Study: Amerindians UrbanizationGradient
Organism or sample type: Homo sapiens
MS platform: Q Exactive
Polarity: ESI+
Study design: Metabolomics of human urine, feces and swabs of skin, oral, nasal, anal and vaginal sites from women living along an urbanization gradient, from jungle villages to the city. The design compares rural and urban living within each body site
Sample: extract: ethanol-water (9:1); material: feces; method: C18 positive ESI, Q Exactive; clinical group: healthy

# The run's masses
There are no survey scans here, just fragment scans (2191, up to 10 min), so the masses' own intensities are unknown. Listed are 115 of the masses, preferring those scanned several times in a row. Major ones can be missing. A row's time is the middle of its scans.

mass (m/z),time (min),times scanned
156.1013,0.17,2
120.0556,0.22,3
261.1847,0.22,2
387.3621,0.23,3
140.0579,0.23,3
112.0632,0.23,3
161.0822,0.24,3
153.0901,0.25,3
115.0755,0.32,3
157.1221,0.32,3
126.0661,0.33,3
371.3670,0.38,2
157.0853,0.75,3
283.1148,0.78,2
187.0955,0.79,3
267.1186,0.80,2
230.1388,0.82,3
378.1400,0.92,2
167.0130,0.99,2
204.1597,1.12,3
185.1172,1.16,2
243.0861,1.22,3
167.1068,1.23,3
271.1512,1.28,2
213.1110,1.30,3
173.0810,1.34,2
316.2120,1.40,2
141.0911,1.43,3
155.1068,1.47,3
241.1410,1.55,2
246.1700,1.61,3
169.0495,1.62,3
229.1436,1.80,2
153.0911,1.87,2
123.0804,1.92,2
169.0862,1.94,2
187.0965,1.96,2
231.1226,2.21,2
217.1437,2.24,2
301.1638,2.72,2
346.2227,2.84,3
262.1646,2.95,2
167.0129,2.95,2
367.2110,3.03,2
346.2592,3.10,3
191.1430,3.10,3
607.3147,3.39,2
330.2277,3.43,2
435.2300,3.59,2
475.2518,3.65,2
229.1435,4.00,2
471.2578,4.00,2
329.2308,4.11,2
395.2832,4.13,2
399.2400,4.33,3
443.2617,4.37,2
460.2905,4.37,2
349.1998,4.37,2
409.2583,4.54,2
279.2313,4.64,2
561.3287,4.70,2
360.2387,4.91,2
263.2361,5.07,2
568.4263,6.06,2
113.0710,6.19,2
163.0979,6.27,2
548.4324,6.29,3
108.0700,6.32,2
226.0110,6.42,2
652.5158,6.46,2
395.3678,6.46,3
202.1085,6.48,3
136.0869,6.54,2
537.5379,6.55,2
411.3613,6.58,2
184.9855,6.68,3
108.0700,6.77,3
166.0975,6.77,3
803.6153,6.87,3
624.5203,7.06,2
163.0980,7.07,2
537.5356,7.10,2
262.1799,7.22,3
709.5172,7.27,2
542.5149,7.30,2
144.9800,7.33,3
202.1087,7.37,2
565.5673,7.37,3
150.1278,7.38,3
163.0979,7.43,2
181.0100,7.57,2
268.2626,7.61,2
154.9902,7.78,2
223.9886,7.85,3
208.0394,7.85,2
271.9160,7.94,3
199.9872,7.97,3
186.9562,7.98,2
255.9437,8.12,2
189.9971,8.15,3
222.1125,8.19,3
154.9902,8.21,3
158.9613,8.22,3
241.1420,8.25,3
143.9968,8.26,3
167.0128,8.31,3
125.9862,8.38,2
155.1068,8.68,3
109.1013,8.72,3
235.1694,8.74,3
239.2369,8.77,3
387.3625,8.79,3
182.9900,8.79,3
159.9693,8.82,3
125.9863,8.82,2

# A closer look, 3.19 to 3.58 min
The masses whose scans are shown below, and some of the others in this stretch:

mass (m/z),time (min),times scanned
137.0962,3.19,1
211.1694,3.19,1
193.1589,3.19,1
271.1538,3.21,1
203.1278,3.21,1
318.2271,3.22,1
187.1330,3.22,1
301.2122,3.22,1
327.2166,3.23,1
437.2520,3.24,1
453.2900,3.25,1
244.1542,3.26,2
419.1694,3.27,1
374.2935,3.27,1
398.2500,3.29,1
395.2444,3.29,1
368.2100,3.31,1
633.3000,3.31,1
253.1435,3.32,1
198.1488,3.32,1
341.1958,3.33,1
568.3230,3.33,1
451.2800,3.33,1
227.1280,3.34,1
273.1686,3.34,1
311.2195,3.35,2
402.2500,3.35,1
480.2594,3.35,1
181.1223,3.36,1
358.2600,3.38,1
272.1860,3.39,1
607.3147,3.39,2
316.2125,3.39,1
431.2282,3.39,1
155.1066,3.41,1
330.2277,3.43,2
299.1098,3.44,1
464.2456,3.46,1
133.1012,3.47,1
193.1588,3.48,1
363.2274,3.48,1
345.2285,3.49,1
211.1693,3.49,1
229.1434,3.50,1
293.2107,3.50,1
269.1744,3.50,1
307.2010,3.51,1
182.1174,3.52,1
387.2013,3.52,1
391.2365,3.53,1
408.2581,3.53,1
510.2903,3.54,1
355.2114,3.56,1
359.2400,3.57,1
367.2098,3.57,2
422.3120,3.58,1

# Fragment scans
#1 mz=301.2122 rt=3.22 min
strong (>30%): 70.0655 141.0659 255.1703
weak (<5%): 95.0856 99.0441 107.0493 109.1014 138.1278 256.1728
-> C15H29N2O4+; most likely C15H28N2O4 as [M+H]+. No structure assigned.
Peak assignments:
- 70.0655 C4H8N+
- 141.0659 C6H9N2O2+
- 255.1703 C13H23N2O3+ loss of C2H6O

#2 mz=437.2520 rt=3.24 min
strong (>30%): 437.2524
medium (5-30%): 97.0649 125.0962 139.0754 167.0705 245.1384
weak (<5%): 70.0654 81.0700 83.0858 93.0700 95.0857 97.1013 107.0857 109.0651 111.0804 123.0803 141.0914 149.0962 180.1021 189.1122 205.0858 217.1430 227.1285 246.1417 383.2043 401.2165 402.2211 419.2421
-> Tentative composition C20H33N6O5+. This spectrum alone may not be enough to confirm it.
Peak assignments:
- 70.0654 C4H8N+
- 81.0700 C6H9+
- 83.0858 C6H11+
- 93.0700 C7H9+
- 95.0857 C7H11+
- 97.0649 C6H9O+
- 97.1013 C7H13+
- 107.0857 C8H11+
- 109.0651 C7H9O+
- 111.0804 C7H11O+
- 139.0754 C8H11O2+
- 141.0914 C8H13O2+
- 149.0962 C10H13O+
- 167.0705 C9H11O3+
- 180.1021 C10H14NO2+
- 189.1122 C9H17O4+
- 205.0858 C12H13O3+
- 217.1430 C11H21O4+
- 383.2043 C16H27N6O5+ loss of C4H6
- 419.2421 C20H31N6O4+ loss of H2O
- 437.2524 C20H33N6O5+ precursor

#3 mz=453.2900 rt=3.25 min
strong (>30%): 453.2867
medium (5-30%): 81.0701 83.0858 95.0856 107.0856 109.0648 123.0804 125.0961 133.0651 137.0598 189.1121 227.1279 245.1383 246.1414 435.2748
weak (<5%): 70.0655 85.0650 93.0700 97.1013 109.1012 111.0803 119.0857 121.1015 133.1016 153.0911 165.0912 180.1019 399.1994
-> Fragments with one fitting formula: 119.0857 C9H11+, 109.1012 C8H13+, 107.0856 C8H11+, 97.1013 C7H13+, 95.0856 C7H11+, 93.0700 C7H9+, 83.0858 C6H11+, 81.0701 C6H9+, 70.0655 C4H8N+. No formula scored well. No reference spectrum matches.

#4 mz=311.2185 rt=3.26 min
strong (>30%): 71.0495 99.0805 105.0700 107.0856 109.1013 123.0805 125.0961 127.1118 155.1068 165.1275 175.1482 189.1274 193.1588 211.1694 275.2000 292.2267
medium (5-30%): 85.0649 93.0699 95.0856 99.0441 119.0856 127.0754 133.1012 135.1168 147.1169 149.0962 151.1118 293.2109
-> Fragments with one fitting formula: 109.1013 C8H13+, 107.0856 C8H11+, 105.0700 C8H9+, 95.0856 C7H11+, 93.0699 C7H9+, 71.0495 C4H7O+. No formula scored well. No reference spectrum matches.

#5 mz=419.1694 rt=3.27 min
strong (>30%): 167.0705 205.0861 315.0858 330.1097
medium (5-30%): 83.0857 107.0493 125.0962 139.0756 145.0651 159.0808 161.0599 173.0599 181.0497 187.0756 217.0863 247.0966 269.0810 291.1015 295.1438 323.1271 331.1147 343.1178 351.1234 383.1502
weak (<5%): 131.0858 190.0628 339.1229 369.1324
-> [M+H]+ of C22H26O8; probably syringaresinol, COc1cc(C2OCC3C(c4cc(OC)c(O)c(OC)c4)OCC23)cc(OC)c1O or a near isomer.
Peak assignments:
- 83.0857 C6H11+
- 107.0493 C7H7O+
- 131.0858 C10H11+
- 139.0756 C8H11O2+
- 145.0651 C10H9O+
- 159.0808 C11H11O+
- 161.0599 C10H9O2+
- 167.0705 C9H11O3+
- 173.0599 C11H9O2+
- 181.0497 C9H9O4+
- 187.0756 C12H11O2+
- 205.0861 C12H13O3+
- 217.0863 C13H13O3+
- 247.0966 C14H15O4+
- 269.0810 C16H13O4+
- 291.1015 C19H15O3+
- 315.0858 C17H15O6+
- 323.1271 C20H19O4+
- 330.1097 C18H18O6+•
- 339.1229 C20H19O5+
- 343.1178 C19H19O6+ loss of C3H8O2
- 351.1234 C21H19O5+
- 369.1324 C21H21O6+
- 383.1502 C22H23O6+ loss of 2 H2O
Chance of each structure for C22H26O8 [M+H]+:
- syringaresinol, COc1cc(C2OCC3C(c4cc(OC)c(O)c(OC)c4)OCC23)cc(OC)c1O, p=0.33
- other, p=0.67

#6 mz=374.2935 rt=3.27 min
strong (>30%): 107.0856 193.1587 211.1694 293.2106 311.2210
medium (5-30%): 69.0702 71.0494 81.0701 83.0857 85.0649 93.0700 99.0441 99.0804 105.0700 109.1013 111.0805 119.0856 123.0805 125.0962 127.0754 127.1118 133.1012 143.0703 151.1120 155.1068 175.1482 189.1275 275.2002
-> Fragments with one fitting formula: 119.0856 C9H11+, 109.1013 C8H13+, 107.0856 C8H11+, 105.0700 C8H9+, 93.0700 C7H9+, 83.0857 C6H11+, 81.0701 C6H9+, 71.0494 C4H7O+, 69.0702 C5H9+. No formula scored well. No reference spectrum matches.

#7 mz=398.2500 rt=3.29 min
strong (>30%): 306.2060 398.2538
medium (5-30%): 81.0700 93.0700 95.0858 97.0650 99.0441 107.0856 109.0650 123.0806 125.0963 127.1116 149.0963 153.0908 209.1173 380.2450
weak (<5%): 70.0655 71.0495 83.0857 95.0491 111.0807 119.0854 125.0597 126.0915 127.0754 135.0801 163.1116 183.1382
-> Tentative composition C21H36NO6+.
Peak assignments:
- 70.0655 C4H8N+
- 71.0495 C4H7O+
- 81.0700 C6H9+
- 83.0857 C6H11+
- 93.0700 C7H9+
- 95.0491 C6H7O+
- 95.0858 C7H11+
- 97.0650 C6H9O+
- 99.0441 C5H7O2+
- 107.0856 C8H11+
- 109.0650 C7H9O+
- 111.0807 C7H11O+
- 119.0854 C9H11+
- 125.0597 C7H9O2+
- 126.0915 C7H12NO+
- 127.0754 C7H11O2+
- 127.1116 C8H15O+
- 135.0801 C9H11O+
- 149.0963 C10H13O+
- 153.0908 C9H13O2+
- 163.1116 C11H15O+
- 183.1382 C11H19O2+
- 209.1173 C12H17O3+
- 306.2060 C18H28NO3+ loss of C3H8O3
- 380.2450 C21H34NO5+ loss of H2O
- 398.2538 C21H36NO6+ precursor

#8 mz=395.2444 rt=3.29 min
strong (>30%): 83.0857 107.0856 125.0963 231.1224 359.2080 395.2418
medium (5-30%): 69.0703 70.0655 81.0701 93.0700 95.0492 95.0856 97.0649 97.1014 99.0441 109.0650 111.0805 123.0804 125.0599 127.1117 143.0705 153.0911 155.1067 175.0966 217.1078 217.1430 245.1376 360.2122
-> Fragments with one fitting formula: 107.0856 C8H11+, 97.1014 C7H13+, 95.0856 C7H11+, 93.0700 C7H9+, 83.0857 C6H11+, 81.0701 C6H9+, 70.0655 C4H8N+, 69.0703 C5H9+. No formula scored well. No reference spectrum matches.

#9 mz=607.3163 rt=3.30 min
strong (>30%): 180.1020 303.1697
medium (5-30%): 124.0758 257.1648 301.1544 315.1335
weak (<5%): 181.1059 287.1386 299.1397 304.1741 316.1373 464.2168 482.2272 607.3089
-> Tentative composition C33H43N4O7+. Class: Tetrapyrroles and derivatives.
Peak assignments:
- 124.0758 C7H10NO+
- 180.1020 C10H14NO2+
- 257.1648 C16H21N2O+
- 301.1544 C17H21N2O3+
- 303.1697 C17H23N2O3+
- 315.1335 C17H19N2O4+
- 607.3089 C33H43N4O7+ precursor

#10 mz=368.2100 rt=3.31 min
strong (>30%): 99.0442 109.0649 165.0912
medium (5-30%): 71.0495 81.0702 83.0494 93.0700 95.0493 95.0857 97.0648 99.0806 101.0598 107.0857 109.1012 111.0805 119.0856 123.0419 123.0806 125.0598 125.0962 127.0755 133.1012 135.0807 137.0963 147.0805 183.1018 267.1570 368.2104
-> Fragments with one fitting formula: 119.0856 C9H11+, 109.1012 C8H13+, 107.0857 C8H11+, 95.0857 C7H11+, 93.0700 C7H9+, 81.0702 C6H9+, 71.0495 C4H7O+. Formula candidates: C16H34NO6S+ 0.29; C19H31ClN3O2+ 0.10. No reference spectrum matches.

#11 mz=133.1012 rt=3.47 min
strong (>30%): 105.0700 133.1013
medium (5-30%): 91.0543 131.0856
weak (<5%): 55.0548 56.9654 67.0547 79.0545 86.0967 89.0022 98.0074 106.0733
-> Ion formula C10H13+; adduct and structure open.
Peak assignments:
- 91.0543 C7H7+ loss of C3H6
- 105.0700 C8H9+ loss of C2H4

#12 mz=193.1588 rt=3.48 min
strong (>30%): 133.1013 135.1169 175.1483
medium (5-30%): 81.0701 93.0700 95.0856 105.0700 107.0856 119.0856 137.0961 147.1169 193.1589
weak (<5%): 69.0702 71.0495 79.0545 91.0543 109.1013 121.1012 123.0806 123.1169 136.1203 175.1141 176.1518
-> Ion formula C13H21O+; adduct and structure open.
Peak assignments:
- 81.0701 C6H9+
- 93.0700 C7H9+
- 95.0856 C7H11+ loss of C6H10O
- 105.0700 C8H9+ loss of C5H12O
- 107.0856 C8H11+ loss of C5H10O
- 119.0856 C9H11+ loss of C4H10O
- 123.1169 C9H15+ loss of C4H6O
- 135.1169 C10H15+ loss of C3H6O
- 137.0961 C9H13O+ loss of C4H8
- 147.1169 C11H15+ loss of C2H6O
- 175.1483 C13H19+ loss of H2O
- 193.1589 C13H21O+ precursor

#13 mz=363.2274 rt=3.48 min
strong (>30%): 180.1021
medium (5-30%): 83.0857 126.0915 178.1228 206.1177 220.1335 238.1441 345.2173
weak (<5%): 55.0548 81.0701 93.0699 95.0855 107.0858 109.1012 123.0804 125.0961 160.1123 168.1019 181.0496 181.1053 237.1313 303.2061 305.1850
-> Formula only (level 4): C20H30N2O4, [M+H]+.
Peak assignments:
- 83.0857 C6H11+
- 126.0915 C7H12NO+
- 178.1228 C11H16NO+
- 180.1021 C10H14NO2+
- 206.1177 C12H16NO2+
- 220.1335 C13H18NO2+
- 238.1441 C13H20NO3+
- 345.2173 C20H29N2O3+ loss of H2O

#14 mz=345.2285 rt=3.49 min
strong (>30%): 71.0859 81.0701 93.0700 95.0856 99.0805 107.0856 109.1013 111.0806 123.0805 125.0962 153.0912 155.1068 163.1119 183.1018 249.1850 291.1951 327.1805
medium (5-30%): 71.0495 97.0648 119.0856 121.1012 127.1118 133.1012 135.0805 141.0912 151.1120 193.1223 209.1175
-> Ion formula C18H33O6+; adduct and structure open.
Peak assignments:
- 71.0495 C4H7O+
- 71.0859 C5H11+
- 81.0701 C6H9+
- 93.0700 C7H9+
- 95.0856 C7H11+
- 97.0648 C6H9O+
- 99.0805 C6H11O+
- 107.0856 C8H11+
- 109.1013 C8H13+
- 111.0806 C7H11O+
- 119.0856 C9H11+
- 127.1118 C8H15O+
- 135.0805 C9H11O+
- 141.0912 C8H13O2+
- 151.1120 C10H15O+
- 153.0912 C9H13O2+
- 155.1068 C9H15O2+
- 163.1119 C11H15O+
- 183.1018 C10H15O3+
- 249.1850 C16H25O2+
- 291.1951 C18H27O3+ loss of 3 H2O

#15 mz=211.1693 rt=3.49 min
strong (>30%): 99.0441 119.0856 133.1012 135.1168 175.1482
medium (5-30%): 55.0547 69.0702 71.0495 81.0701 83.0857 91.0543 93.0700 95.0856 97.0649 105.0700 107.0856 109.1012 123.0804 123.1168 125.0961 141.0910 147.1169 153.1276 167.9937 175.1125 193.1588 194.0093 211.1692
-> C13H23O2+; most likely C13H22O2 as [M+H]+. No structure assigned.
Peak assignments:
- 55.0547 C4H7+
- 69.0702 C5H9+
- 71.0495 C4H7O+
- 81.0701 C6H9+
- 83.0857 C6H11+
- 91.0543 C7H7+
- 93.0700 C7H9+
- 95.0856 C7H11+
- 97.0649 C6H9O+
- 99.0441 C5H7O2+
- 105.0700 C8H9+
- 107.0856 C8H11+
- 109.1012 C8H13+
- 123.1168 C9H15+ loss of C4H8O2
- 135.1168 C10H15+ loss of C3H8O2
- 141.0910 C8H13O2+ loss of C5H10
- 147.1169 C11H15+
- 153.1276 C10H17O+ loss of C3H6O
- 175.1482 C13H19+ loss of 2 H2O
- 193.1588 C13H21O+ loss of H2O
- 211.1692 C13H23O2+ precursor

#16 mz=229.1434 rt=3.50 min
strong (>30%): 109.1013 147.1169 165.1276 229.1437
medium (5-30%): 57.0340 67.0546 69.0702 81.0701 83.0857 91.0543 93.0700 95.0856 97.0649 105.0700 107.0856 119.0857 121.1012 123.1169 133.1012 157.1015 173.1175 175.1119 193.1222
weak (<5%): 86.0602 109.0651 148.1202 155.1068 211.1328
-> Level 3: C12H20O4 | [M+H]+ | FA 12:2;O2 or isomer. (fatty acid).
Peak assignments:
- 57.0340 C3H5O+
- 67.0546 C5H7+
- 69.0702 C5H9+
- 81.0701 C6H9+
- 83.0857 C6H11+
- 91.0543 C7H7+
- 93.0700 C7H9+
- 95.0856 C7H11+
- 97.0649 C6H9O+
- 105.0700 C8H9+
- 107.0856 C8H11+
- 109.0651 C7H9O+
- 109.1013 C8H13+
- 119.0857 C9H11+
- 123.1169 C9H15+
- 147.1169 C11H15+
- 157.1015 C12H13+
- 165.1276 C11H17O+ loss of CH2O2 + H2O
- 175.1119 C12H15O+ loss of 3 H2O
- 193.1222 C12H17O2+ loss of 2 H2O
- 229.1437 C12H21O4+ precursor

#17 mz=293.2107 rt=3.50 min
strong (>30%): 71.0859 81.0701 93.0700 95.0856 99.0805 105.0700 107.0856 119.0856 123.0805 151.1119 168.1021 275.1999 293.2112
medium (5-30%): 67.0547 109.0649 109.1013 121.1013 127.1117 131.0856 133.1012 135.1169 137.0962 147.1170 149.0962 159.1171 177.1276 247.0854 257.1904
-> Ion formula C18H29O3+; adduct and structure open.
Peak assignments:
- 67.0547 C5H7+
- 71.0859 C5H11+
- 81.0701 C6H9+
- 93.0700 C7H9+
- 95.0856 C7H11+
- 99.0805 C6H11O+
- 105.0700 C8H9+
- 107.0856 C8H11+
- 109.0649 C7H9O+
- 109.1013 C8H13+
- 119.0856 C9H11+
- 127.1117 C8H15O+
- 131.0856 C10H11+
- 135.1169 C10H15+
- 137.0962 C9H13O+
- 147.1170 C11H15+
- 149.0962 C10H13O+
- 151.1119 C10H15O+
- 159.1171 C12H15+
- 177.1276 C12H17O+
- 257.1904 C18H25O+ loss of 2 H2O
- 275.1999 C18H27O2+ loss of H2O
- 293.2112 C18H29O3+ precursor

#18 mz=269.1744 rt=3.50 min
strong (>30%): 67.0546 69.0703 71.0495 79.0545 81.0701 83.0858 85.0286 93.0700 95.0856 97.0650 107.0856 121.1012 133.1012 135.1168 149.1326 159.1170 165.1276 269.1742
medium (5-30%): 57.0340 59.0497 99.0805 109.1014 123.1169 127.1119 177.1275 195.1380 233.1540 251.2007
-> Ion formula C15H25O4+; adduct and structure open.
Peak assignments:
- 57.0340 C3H5O+
- 59.0497 C3H7O+
- 67.0546 C5H7+
- 69.0703 C5H9+
- 71.0495 C4H7O+
- 79.0545 C6H7+
- 81.0701 C6H9+
- 83.0858 C6H11+
- 85.0286 C4H5O2+
- 93.0700 C7H9+
- 95.0856 C7H11+
- 97.0650 C6H9O+
- 99.0805 C6H11O+
- 107.0856 C8H11+
- 109.1014 C8H13+
- 123.1169 C9H15+
- 127.1119 C8H15O+
- 135.1168 C10H15+
- 149.1326 C11H17+
- 159.1170 C12H15+
- 165.1276 C11H17O+
- 177.1275 C12H17O+ loss of C3H8O3
- 195.1380 C12H19O2+ loss of C3H6O2
- 233.1540 C15H21O2+ loss of 2 H2O
- 269.1742 C15H25O4+ precursor

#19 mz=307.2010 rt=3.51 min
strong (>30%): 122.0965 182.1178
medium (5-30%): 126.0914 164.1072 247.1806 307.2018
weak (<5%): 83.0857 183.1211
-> Tentative composition C17H27N2O3+.
Peak assignments:
- 83.0857 C6H11+
- 122.0965 C8H12N+
- 126.0914 C7H12NO+
- 164.1072 C10H14NO+
- 182.1178 C10H16NO2+
- 247.1806 C15H23N2O+ loss of C2H4O2
- 307.2018 C17H27N2O3+ precursor

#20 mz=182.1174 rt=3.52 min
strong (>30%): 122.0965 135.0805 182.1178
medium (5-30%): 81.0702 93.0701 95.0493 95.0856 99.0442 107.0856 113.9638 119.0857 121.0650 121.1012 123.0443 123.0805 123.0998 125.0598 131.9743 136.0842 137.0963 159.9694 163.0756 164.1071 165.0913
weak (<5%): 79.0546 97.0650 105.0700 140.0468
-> Ion formula C10H16NO2+; adduct and structure open.
Peak assignments:
- 79.0546 C6H7+
- 81.0702 C6H9+
- 93.0701 C7H9+ loss of C3H7NO2
- 95.0493 C6H7O+ loss of C4H9NO
- 95.0856 C7H11+ loss of C3H5NO2
- 97.0650 C6H9O+ loss of C4H7NO
- 99.0442 C5H7O2+ loss of C5H9N
- 105.0700 C8H9+ loss of C2H7NO2
- 107.0856 C8H11+ loss of C2H5NO2
- 119.0857 C9H11+ loss of CH5NO2
- 121.0650 C8H9O+ loss of C2H7NO
- 122.0965 C8H12N+ loss of C2H4O2
- 123.0443 C7H7O2+ loss of C3H9N
- 125.0598 C7H9O2+ loss of C3H7N
- 135.0805 C9H11O+ loss of CH5NO
- 137.0963 C9H13O+ loss of CH3NO
- 164.1071 C10H14NO+ loss of H2O
- 165.0913 C10H13O2+ loss of NH3
- 182.1178 C10H16NO2+ precursor

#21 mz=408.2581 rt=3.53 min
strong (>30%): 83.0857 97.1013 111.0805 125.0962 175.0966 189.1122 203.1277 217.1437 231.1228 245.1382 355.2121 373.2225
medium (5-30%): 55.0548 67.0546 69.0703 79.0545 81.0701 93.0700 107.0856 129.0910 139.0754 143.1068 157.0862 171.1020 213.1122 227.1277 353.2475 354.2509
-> C19H38NO8+; most likely C19H34O8 as [M+NH4]+. No structure assigned.
Peak assignments:
- 55.0548 C4H7+
- 67.0546 C5H7+
- 69.0703 C5H9+
- 79.0545 C6H7+
- 81.0701 C6H9+
- 83.0857 C6H11+
- 93.0700 C7H9+
- 97.1013 C7H13+
- 107.0856 C8H11+
- 111.0805 C7H11O+
- 129.0910 C7H13O2+
- 139.0754 C8H11O2+
- 143.1068 C8H15O2+
- 157.0862 C8H13O3+
- 171.1020 C9H15O3+
- 175.0966 C8H15O4+
- 189.1122 C9H17O4+
- 203.1277 C10H19O4+
- 213.1122 C11H17O4+
- 217.1437 C11H21O4+
- 231.1228 C11H19O5+
- 245.1382 C12H21O5+
- 354.2509 C16H36NO7+ loss of C3H2O
- 355.2121 C19H31O6+ loss of 2 H2O + NH3
- 373.2225 C19H33O7+ loss of H2O + NH3

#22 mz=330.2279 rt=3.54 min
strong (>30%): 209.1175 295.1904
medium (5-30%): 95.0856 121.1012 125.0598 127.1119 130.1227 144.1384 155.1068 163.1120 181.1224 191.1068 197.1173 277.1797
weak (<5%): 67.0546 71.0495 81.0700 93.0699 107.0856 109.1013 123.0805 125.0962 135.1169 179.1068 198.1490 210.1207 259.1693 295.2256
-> Ion formula C17H32NO5+; adduct and structure open. Much of the strong signal is not assigned to this ion.

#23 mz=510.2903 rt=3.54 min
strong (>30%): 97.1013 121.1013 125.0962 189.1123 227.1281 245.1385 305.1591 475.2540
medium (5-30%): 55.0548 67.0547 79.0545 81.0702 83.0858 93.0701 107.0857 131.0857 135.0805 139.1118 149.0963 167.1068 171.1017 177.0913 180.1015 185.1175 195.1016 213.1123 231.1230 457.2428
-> C23H44NO11+; most likely C23H40O11 as [M+NH4]+. No structure assigned.
Peak assignments:
- 55.0548 C4H7+
- 67.0547 C5H7+
- 79.0545 C6H7+
- 81.0702 C6H9+
- 83.0858 C6H11+
- 93.0701 C7H9+
- 97.1013 C7H13+
- 107.0857 C8H11+
- 131.0857 C10H11+
- 135.0805 C9H11O+
- 139.1118 C9H15O+
- 149.0963 C10H13O+
- 167.1068 C10H15O2+
- 171.1017 C9H15O3+
- 177.0913 C11H13O2+
- 180.1015 C10H14NO2+
- 185.1175 C10H17O3+
- 189.1123 C9H17O4+
- 195.1016 C11H15O3+
- 213.1123 C11H17O4+
- 227.1281 C12H19O4+
- 231.1230 C11H19O5+
- 245.1385 C12H21O5+
- 305.1591 C14H25O7+
- 457.2428 C23H37O9+ loss of 2 H2O + NH3
- 475.2540 C23H39O10+ loss of H2O + NH3

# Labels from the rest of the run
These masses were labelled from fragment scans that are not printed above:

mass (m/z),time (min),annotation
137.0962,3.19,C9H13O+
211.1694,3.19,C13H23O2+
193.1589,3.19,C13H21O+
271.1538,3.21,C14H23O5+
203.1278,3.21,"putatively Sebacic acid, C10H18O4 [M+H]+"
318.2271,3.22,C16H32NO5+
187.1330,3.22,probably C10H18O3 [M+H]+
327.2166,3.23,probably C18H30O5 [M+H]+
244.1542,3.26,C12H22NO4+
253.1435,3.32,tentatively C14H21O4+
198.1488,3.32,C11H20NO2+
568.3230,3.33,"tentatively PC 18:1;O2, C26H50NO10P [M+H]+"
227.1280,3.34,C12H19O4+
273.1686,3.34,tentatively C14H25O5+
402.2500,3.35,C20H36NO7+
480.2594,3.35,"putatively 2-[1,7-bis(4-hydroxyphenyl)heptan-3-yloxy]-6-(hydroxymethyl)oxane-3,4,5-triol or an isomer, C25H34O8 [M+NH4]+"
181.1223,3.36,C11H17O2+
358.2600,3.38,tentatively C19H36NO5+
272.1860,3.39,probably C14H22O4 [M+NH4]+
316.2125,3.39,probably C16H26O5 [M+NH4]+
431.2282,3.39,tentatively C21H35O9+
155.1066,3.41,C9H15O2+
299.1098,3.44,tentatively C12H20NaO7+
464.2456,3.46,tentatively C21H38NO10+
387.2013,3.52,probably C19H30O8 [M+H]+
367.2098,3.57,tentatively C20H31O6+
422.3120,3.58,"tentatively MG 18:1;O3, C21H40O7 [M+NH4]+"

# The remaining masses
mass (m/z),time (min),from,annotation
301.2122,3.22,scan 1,probably C15H28N2O4 [M+H]+
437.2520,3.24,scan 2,tentatively C20H33N6O5+
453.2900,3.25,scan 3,no label
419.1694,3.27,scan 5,"likely syringaresinol or an isomer, C22H26O8 [M+H]+"
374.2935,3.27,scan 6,no label
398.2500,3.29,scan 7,tentatively C21H36NO6+
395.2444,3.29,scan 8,no label
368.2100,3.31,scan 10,no label
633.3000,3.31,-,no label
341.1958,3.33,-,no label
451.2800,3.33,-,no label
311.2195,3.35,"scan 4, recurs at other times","no label (perhaps background, or a peak's tail)"
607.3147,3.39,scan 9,tentatively C33H43N4O7+
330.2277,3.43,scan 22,probably C17H32NO5+ (the spectrum may be mixed)
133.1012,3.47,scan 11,C10H13+
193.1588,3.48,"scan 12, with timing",probably [M+H-H2O]+ of the molecule that gives 211.1693 (C13H22O2)
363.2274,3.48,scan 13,probably C20H30N2O4 [M+H]+
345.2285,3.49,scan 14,C18H33O6+
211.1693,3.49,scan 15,probably C13H22O2 [M+H]+
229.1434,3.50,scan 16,"tentatively FA 12:2;O2 or an isomer, C12H20O4 [M+H]+"
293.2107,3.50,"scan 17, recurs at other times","C18H29O3+ (perhaps background, or a peak's tail)"
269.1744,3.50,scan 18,C15H25O4+
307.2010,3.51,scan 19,tentatively C17H27N2O3+
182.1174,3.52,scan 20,C10H16NO2+
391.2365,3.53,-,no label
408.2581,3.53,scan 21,probably C19H34O8 [M+NH4]+
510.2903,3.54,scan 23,probably C23H40O11 [M+NH4]+
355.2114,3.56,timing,probably [M+H-2H2O]+ of the molecule that gives 408.2581 (C19H34O8)
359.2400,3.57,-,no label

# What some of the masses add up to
- At 3.49 min, 2 masses probably come from one molecule, C13H22O2: 211.1693 [M+H]+ and 193.1588 [M+H-H2O]+.
- At 3.53 min, 2 masses probably come from one molecule, C19H34O8: 408.2581 [M+NH4]+ and 355.2114 [M+H-2H2O]+.